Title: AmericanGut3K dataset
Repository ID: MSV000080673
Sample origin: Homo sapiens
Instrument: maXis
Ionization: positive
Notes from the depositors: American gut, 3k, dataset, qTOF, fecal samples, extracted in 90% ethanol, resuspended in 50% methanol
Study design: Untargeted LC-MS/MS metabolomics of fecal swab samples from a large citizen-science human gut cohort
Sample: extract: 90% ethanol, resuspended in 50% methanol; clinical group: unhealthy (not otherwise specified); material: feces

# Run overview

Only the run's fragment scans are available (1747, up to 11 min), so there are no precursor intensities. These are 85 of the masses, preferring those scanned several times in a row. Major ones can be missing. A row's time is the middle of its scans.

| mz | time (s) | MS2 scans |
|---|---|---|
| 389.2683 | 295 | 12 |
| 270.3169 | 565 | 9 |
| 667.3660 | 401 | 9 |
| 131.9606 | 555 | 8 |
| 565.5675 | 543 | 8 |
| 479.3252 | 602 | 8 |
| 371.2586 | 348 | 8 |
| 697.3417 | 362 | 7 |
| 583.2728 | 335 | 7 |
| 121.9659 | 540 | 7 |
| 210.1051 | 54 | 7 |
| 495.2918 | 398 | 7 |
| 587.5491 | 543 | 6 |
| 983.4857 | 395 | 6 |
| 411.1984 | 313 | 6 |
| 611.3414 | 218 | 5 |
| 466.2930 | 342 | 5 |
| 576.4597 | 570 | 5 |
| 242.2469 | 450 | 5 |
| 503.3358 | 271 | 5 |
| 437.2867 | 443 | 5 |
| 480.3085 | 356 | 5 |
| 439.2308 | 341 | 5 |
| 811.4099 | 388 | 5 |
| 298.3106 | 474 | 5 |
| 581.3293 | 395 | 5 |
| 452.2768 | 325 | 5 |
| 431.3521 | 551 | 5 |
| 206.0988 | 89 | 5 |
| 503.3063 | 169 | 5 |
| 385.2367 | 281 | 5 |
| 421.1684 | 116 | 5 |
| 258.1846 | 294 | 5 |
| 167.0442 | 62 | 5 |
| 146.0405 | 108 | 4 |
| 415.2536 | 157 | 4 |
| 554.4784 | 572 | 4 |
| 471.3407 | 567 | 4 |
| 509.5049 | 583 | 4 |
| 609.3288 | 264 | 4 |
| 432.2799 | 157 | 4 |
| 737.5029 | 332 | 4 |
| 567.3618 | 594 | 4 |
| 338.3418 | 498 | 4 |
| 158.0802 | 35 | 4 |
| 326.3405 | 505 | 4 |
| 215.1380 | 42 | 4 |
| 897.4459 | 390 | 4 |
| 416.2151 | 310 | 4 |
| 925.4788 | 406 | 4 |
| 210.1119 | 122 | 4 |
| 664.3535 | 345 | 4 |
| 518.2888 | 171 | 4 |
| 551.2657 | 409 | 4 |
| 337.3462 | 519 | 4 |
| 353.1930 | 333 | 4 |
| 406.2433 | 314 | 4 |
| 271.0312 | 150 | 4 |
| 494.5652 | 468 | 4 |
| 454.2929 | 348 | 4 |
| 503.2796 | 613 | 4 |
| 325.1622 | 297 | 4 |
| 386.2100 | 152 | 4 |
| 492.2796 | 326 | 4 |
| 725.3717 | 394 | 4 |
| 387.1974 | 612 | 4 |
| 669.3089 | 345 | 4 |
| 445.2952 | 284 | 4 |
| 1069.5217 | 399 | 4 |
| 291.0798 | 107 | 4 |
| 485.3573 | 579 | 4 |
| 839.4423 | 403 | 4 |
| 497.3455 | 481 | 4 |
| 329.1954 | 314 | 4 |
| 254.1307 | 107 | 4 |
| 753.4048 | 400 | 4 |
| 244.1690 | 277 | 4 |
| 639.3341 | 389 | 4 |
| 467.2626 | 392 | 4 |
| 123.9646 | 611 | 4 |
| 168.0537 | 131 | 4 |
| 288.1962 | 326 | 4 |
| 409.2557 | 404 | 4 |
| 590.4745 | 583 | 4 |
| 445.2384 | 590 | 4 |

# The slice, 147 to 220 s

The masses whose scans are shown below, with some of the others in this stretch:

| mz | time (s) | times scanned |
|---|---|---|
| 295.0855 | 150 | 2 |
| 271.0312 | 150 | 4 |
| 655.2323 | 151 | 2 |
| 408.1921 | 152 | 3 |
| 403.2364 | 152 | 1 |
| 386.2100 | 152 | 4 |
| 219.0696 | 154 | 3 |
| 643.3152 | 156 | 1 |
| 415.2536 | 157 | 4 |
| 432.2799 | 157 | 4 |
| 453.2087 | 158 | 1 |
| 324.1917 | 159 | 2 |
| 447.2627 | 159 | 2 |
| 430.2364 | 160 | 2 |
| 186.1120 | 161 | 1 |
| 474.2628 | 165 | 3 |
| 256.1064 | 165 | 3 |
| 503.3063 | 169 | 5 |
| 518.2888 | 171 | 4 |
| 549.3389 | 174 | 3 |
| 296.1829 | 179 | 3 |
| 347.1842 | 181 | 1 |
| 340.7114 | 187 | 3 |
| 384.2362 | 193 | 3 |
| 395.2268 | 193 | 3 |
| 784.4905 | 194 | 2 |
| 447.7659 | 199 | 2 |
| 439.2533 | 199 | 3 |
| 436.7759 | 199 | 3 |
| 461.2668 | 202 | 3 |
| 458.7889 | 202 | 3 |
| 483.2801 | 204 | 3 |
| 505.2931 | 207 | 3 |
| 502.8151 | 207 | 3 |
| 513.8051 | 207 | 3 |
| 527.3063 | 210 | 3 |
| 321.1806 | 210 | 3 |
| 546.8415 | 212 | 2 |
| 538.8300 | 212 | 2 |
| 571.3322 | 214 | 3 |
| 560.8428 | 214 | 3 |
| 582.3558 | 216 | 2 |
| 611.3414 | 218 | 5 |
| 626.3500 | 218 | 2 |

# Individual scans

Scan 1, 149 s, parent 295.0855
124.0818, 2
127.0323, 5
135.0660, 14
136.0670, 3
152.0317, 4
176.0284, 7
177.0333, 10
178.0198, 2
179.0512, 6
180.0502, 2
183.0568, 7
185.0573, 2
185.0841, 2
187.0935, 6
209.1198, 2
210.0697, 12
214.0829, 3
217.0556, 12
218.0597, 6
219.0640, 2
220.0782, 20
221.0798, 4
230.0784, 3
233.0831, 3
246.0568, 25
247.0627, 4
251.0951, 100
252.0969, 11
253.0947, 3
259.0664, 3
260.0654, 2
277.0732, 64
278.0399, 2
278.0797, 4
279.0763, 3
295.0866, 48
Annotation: Likely formula C12H14N4O3S ([M+H]+, ion C12H15N4O3S+).
Assigned peaks: 127.0323 C5H7N2S+; 135.0660 C6H7N4+; 177.0333 C5H9N2O3S+; 179.0512 C10H11OS+; 210.0697 C9H12N3OS+ (C3H3NO2 lost); 218.0597 C7H12N3O3S+ (C5H3N lost); 246.0568 C11H10N4OS+•; 251.0951 C11H15N4OS+ (CO2 lost); 277.0732 C12H13N4O2S+ (H2O lost); 295.0866 C12H15N4O3S+ (precursor)

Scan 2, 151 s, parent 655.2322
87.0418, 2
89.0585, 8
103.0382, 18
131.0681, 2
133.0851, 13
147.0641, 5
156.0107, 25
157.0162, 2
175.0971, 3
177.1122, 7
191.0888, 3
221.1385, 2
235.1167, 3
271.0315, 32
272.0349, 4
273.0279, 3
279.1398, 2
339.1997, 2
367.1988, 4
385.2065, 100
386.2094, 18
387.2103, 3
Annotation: Low-mass fragments fit 103.0382 C4H7O3+, 89.0585 C4H9O2+. No confident formula. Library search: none.

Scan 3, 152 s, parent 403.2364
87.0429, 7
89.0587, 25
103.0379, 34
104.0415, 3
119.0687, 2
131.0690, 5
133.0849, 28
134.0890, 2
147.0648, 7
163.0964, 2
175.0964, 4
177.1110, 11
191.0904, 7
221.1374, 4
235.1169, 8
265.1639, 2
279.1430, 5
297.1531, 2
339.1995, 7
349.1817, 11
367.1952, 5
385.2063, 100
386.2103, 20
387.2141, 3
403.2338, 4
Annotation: Likely magnesium adduct ion: MgC14H36N4O6Na+.

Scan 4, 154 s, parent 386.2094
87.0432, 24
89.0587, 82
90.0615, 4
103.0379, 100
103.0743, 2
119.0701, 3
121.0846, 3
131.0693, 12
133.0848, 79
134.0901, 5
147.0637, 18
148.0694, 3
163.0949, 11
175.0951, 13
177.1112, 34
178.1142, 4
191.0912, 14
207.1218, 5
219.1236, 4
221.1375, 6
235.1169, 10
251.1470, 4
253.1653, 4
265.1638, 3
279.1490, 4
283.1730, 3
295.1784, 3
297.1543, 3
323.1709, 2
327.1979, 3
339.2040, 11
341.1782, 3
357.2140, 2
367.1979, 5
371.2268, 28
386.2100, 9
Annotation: Likely magnesium adduct ion: MgC13H34N2O9+.

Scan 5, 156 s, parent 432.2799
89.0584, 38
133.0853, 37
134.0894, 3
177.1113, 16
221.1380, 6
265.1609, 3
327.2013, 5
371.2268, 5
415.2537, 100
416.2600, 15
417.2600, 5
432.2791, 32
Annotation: [M+NH4]+ of C18H38O10, probably Nonaethylene glycol, OCCOCCOCCOCCOCCOCCOCCOCCOCCO. Likely class: Organooxygen compounds.
Assigned peaks: 133.0853 C6H13O3+ from *CCOCCOCCO; 221.1380 C10H21O5+ from *CCOCCOCCOCCOCCO; 327.2013 C14H31O8+ from *OCCOCCOCCOCCOCCOCCOCCO; 371.2268 C16H35O9+ from *OCCOCCOCCOCCOCCOCCOCCOCCO; 415.2537 C18H39O10+ (NH3 lost); 432.2791 C18H42NO10+ (precursor)
Chance of each structure for C18H38O10 [M+NH4]+: 0.87 Nonaethylene glycol, OCCOCCOCCOCCOCCOCCOCCOCCOCCO; 0.13 other

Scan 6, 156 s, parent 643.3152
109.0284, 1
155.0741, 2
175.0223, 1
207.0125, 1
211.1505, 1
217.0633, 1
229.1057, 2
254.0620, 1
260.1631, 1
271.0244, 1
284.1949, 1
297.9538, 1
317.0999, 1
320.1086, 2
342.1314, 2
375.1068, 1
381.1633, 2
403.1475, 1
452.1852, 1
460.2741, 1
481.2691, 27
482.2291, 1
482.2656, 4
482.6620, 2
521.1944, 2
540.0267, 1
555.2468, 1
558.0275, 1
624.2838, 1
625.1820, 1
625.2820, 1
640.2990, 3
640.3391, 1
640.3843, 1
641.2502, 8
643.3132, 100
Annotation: Ion formula probably C26H52NaO16+. This scan alone may not settle the call.

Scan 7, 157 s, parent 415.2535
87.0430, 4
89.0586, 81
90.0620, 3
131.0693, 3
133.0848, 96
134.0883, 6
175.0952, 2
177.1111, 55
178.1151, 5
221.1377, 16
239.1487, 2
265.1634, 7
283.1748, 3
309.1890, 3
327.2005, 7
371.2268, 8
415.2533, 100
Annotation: Comes out with scan 5, and the two masses fit one molecule, C18H38O10, as [M+NH4]+ there and [M+H]+ here. Putatively Nonaethylene glycol (C18H38O10, [M+H]+): C(COCCOCCO)OCCOCCOCCOCCOCCOCCO.
Assigned peaks: 87.0430 C4H7O2+; 89.0586 C4H9O2+ from *CCOCCO; 131.0693 C6H11O3+; 133.0848 C6H13O3+ from *CCOCCOCCO; 175.0952 C8H15O4+; 221.1377 C10H21O5+ from *CCOCCOCCOCCOCCO; 239.1487 C10H23O6+ from *OCCOCCOCCOCCOCCO; 265.1634 C12H25O6+ from *CCOCCOCCOCCOCCOCCO; 283.1748 C12H27O7+ from *OCCOCCOCCOCCOCCOCCO; 309.1890 C14H29O7+ from *CCOCCOCCOCCOCCOCCOCCO; 327.2005 C14H31O8+ from *OCCOCCOCCOCCOCCOCCOCCO; 371.2268 C16H35O9+ (C2H4O lost); 415.2533 C18H39O10+ (precursor)

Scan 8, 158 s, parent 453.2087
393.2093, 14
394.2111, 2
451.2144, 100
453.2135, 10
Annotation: Elutes with scan 5, and together they fit one molecule, C18H38O10, as [M+NH4]+ there and [M+K]+ here. That would make the ion C18H38KO10+.

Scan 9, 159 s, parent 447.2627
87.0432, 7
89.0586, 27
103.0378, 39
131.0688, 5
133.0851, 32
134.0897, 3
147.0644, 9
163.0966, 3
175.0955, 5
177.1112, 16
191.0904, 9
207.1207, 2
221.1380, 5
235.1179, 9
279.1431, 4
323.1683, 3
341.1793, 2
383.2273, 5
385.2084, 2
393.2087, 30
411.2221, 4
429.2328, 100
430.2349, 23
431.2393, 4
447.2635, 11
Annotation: Low-mass fragments fit 103.0378 C4H7O3+, 89.0586 C4H9O2+, 87.0432 C4H7O2+. Possible markers: 89.0586 (polyethylene glycol unit). No confident formula. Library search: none.

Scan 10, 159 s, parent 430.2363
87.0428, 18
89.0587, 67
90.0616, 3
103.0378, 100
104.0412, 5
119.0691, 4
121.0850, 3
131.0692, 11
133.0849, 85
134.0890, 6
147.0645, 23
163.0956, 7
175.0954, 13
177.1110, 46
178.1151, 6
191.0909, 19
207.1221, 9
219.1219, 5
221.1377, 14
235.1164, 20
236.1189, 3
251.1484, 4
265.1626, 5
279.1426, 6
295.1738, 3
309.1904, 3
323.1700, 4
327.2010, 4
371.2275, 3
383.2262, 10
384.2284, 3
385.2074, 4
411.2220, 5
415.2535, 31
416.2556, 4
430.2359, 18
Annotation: Low-mass fragments fit 103.0378 C4H7O3+, 89.0587 C4H9O2+. Possible markers: 89.0587 (polyethylene glycol unit). Candidate ion formulas, none certain: C23H32N3O5+, score 0.10. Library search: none.

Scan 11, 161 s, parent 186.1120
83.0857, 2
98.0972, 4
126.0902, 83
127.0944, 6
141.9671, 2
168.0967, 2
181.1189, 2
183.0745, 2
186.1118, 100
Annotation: Likely formula C9H15NO3 ([M+H]+, ion C9H16NO3+).
Assigned peaks: 98.0972 C6H12N+ (C3H4O3 lost); 126.0902 C7H12NO+ (C2H4O2 lost); 186.1118 C9H16NO3+ (precursor)

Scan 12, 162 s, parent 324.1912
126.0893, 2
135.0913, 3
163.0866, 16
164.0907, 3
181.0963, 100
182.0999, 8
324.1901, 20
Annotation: Ion formula probably C16H26N3O4+. This scan alone may not settle the call.
Assigned peaks: 163.0866 C9H11N2O+; 181.0963 C9H13N2O2+; 324.1901 C16H26N3O4+ (precursor)

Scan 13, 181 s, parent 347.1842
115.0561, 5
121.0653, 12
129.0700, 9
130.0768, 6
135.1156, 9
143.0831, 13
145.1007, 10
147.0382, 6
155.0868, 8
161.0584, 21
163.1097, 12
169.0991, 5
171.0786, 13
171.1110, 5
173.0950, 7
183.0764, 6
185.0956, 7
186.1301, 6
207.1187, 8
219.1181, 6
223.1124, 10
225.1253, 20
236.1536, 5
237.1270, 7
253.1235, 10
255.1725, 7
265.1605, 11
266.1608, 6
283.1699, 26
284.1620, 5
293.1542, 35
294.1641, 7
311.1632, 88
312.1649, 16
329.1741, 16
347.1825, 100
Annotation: The ion is C20H27O5+.
Assigned peaks: 121.0653 C8H9O+; 129.0700 C10H9+; 135.1156 C10H15+; 145.1007 C11H13+; 161.0584 C10H9O2+; 173.0950 C12H13O+; 185.0956 C13H13O+; 237.1270 C17H17O+; 255.1725 C18H23O+ (C2H4O4 lost); 283.1699 C19H23O2+ (CH2O2 + H2O lost); 293.1542 C20H21O2+ (3 H2O lost); 311.1632 C20H23O3+ (2 H2O lost); 329.1741 C20H25O4+ (H2O lost); 347.1825 C20H27O5+ (precursor)

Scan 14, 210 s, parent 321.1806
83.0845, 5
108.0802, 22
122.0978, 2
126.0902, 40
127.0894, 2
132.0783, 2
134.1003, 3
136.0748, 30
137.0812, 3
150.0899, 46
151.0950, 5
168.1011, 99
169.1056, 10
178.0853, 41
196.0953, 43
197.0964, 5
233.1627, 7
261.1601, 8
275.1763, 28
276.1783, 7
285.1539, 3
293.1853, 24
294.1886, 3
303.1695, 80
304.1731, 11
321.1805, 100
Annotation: Likely formula C17H24N2O4 ([M+H]+, ion C17H25N2O4+).
Assigned peaks: 83.0845 C6H11+; 108.0802 C7H10N+; 126.0902 C7H12NO+; 136.0748 C8H10NO+; 168.1011 C9H14NO2+; 178.0853 C10H12NO2+; 196.0953 C10H14NO3+; 261.1601 C15H21N2O2+ (C2H4O2 lost); 275.1763 C16H23N2O2+ (CH2O2 lost); 293.1853 C16H25N2O3+ (CO lost); 303.1695 C17H23N2O3+ (H2O lost); 321.1805 C17H25N2O4+ (precursor)

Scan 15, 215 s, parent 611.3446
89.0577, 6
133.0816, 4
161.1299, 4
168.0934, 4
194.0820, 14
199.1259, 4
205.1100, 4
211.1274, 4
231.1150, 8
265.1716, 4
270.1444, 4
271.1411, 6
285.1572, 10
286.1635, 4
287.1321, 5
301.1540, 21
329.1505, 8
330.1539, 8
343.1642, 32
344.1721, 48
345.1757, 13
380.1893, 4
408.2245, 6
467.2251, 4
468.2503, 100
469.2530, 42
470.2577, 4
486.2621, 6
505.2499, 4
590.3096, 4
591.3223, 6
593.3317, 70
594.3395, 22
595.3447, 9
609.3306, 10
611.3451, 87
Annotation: Likely formula C33H46N4O7 ([M+H]+, ion C33H47N4O7+). Likely class: Tetrapyrroles and derivatives.
Assigned peaks: 194.0820 C10H12NO3+; 211.1274 C7H19N2O5+; 231.1150 C18H15+; 301.1540 C17H21N2O3+; 329.1505 C18H21N2O4+; 330.1539 C15H24NO7+; 343.1642 C19H23N2O4+; 344.1721 C19H24N2O4+•; 486.2621 C31H36NO4+; 593.3317 C33H45N4O6+ (H2O lost); 594.3395 C33H46N4O6+•; 611.3451 C33H47N4O7+ (precursor)
Chance of each structure for C33H46N4O7 [M+H]+: 0.06 CCC1C(C=C2NC(Cc3[nH]c(CC4NC(=O)C(C(C)O)=C4C)c(C)c3CCC(=O)O)=C(CCC(=O)O)C2C)NC(=O)C1C; 0.06 CC=C1C(O)NC(Cc2[nH]c(C=c3[nH]c(=C(O)C4NC(=O)C(C)C4CC)c(C)c3CCC(=O)O)c(CCC(=O)O)c2C)C1C; 0.88 other

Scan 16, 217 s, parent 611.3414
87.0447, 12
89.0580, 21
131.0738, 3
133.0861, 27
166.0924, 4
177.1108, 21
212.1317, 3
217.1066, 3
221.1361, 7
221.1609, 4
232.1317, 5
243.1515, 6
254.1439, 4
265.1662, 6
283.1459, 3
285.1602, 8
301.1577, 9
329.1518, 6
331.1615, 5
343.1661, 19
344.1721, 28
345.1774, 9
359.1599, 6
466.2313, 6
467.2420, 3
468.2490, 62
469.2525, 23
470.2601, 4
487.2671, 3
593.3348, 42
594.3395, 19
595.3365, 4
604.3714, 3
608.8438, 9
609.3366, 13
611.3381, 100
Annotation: Likely formula C33H46N4O7 ([M+H]+, ion C33H47N4O7+). Likely class: Tetrapyrroles and derivatives.
Assigned peaks: 87.0447 C4H7O2+; 221.1609 C8H21N4O3+; 232.1317 C14H18NO2+; 265.1662 C13H21N4O2+; 283.1459 C22H19+; 285.1602 C17H21N2O2+; 301.1577 C22H21O+; 329.1518 C23H21O2+; 331.1615 C13H23N4O6+; 343.1661 C19H23N2O4+; 344.1721 C19H24N2O4+•; 359.1599 C19H23N2O5+; 466.2313 C26H32N3O5+; 467.2420 C28H35O6+; 468.2490 C26H34N3O5+; 487.2671 C28H39O7+; 593.3348 C33H45N4O6+ (H2O lost)

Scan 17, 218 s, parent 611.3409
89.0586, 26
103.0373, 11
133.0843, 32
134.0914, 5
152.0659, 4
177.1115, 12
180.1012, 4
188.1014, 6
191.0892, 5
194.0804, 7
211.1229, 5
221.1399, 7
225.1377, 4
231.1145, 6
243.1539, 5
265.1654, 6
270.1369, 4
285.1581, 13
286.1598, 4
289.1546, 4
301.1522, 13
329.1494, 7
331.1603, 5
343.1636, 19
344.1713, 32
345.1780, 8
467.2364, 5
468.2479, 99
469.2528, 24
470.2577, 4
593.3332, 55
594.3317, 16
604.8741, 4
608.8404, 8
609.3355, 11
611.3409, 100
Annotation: Likely formula C33H46N4O7 ([M+H]+, ion C33H47N4O7+). Likely class: Tetrapyrroles and derivatives.
Assigned peaks: 134.0914 C4H12N3O2+; 180.1012 C10H14NO2+; 188.1014 C7H14N3O3+; 194.0804 C10H12NO3+; 211.1229 C14H15N2+; 225.1377 C15H17N2+; 285.1581 C17H21N2O2+; 329.1494 C18H21N2O4+; 331.1603 C13H23N4O6+; 343.1636 C19H23N2O4+; 344.1713 C16H26NO7+; 468.2479 C26H34N3O5+; 593.3332 C33H45N4O6+ (H2O lost)

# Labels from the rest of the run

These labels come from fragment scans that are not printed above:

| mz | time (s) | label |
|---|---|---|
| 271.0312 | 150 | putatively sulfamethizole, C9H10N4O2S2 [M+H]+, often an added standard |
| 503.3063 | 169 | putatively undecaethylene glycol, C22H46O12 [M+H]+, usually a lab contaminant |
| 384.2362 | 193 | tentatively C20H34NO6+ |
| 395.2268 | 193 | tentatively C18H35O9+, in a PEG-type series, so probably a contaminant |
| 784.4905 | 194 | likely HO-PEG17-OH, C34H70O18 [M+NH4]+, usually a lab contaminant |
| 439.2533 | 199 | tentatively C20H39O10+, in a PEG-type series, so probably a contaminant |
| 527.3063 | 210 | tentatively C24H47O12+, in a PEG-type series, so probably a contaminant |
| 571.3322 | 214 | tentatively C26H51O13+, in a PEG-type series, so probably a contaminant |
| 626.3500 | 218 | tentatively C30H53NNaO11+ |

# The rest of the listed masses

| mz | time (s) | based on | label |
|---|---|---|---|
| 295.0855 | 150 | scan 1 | probably C12H14N4O3S [M+H]+ |
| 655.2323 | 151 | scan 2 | unlabelled |
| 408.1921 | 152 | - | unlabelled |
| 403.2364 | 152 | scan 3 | probably a magnesium adduct ion, in a PEG-type series, so probably a contaminant |
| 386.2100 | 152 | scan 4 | probably a magnesium adduct ion |
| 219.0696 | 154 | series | likely an ethoxylated polymer, one of a series with steps of C2H4O |
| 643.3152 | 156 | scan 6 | tentatively C26H52NaO16+ |
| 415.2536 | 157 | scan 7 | putatively Nonaethylene glycol, C18H38O10 [M+H]+, usually a lab contaminant |
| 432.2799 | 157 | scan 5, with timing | probably [M+NH4]+ of the molecule that gives 415.2536 (putatively Nonaethylene glycol), usually a lab contaminant |
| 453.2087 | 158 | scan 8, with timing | probably [M+K]+ of the molecule that gives 415.2536 (putatively Nonaethylene glycol), usually a lab contaminant |
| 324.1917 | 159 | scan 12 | tentatively C16H26N3O4+ |
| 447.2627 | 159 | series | likely an ethoxylated polymer, one of a series with steps of C2H4O |
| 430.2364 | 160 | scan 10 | unlabelled |
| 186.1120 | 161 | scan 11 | probably C9H15NO3 [M+H]+ |
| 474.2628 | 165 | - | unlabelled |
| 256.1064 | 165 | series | likely an ethoxylated polymer, one of a series with steps of C2H4O |
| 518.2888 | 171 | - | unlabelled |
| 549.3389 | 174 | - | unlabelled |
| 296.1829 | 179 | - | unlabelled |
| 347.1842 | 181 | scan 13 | C20H27O5+ |
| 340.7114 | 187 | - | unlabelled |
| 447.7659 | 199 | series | likely an ethoxylated polymer, one of a series with steps of C2H4O |
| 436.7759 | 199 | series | likely an ethoxylated polymer, one of a series with steps of C2H4O |
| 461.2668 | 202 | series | likely an ethoxylated polymer, one of a series with steps of C2H4O |
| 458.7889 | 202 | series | likely an ethoxylated polymer, one of a series with steps of C2H4O |
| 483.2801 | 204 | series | likely an ethoxylated polymer, one of a series with steps of C2H4O |
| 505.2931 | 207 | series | likely an ethoxylated polymer, one of a series with steps of C2H4O |
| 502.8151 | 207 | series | likely an ethoxylated polymer, one of a series with steps of C2H4O |
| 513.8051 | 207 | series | likely an ethoxylated polymer, one of a series with steps of C2H4O |
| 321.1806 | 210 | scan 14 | probably C17H24N2O4 [M+H]+ |
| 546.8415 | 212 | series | likely an ethoxylated polymer, one of a series with steps of C2H4O |
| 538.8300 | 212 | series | likely an ethoxylated polymer, one of a series with steps of C2H4O |
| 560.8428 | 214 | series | likely an ethoxylated polymer, one of a series with steps of C2H4O |
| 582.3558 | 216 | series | likely an ethoxylated polymer, one of a series with steps of C2H4O |
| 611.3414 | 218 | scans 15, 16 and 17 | probably C33H46N4O7 [M+H]+ |

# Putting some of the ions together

- At 157 s, 3 masses probably come from one molecule, putatively Nonaethylene glycol (C18H38O10), usually a lab contaminant: 415.2536 [M+H]+, 432.2799 [M+NH4]+ and 453.2087 [M+K]+.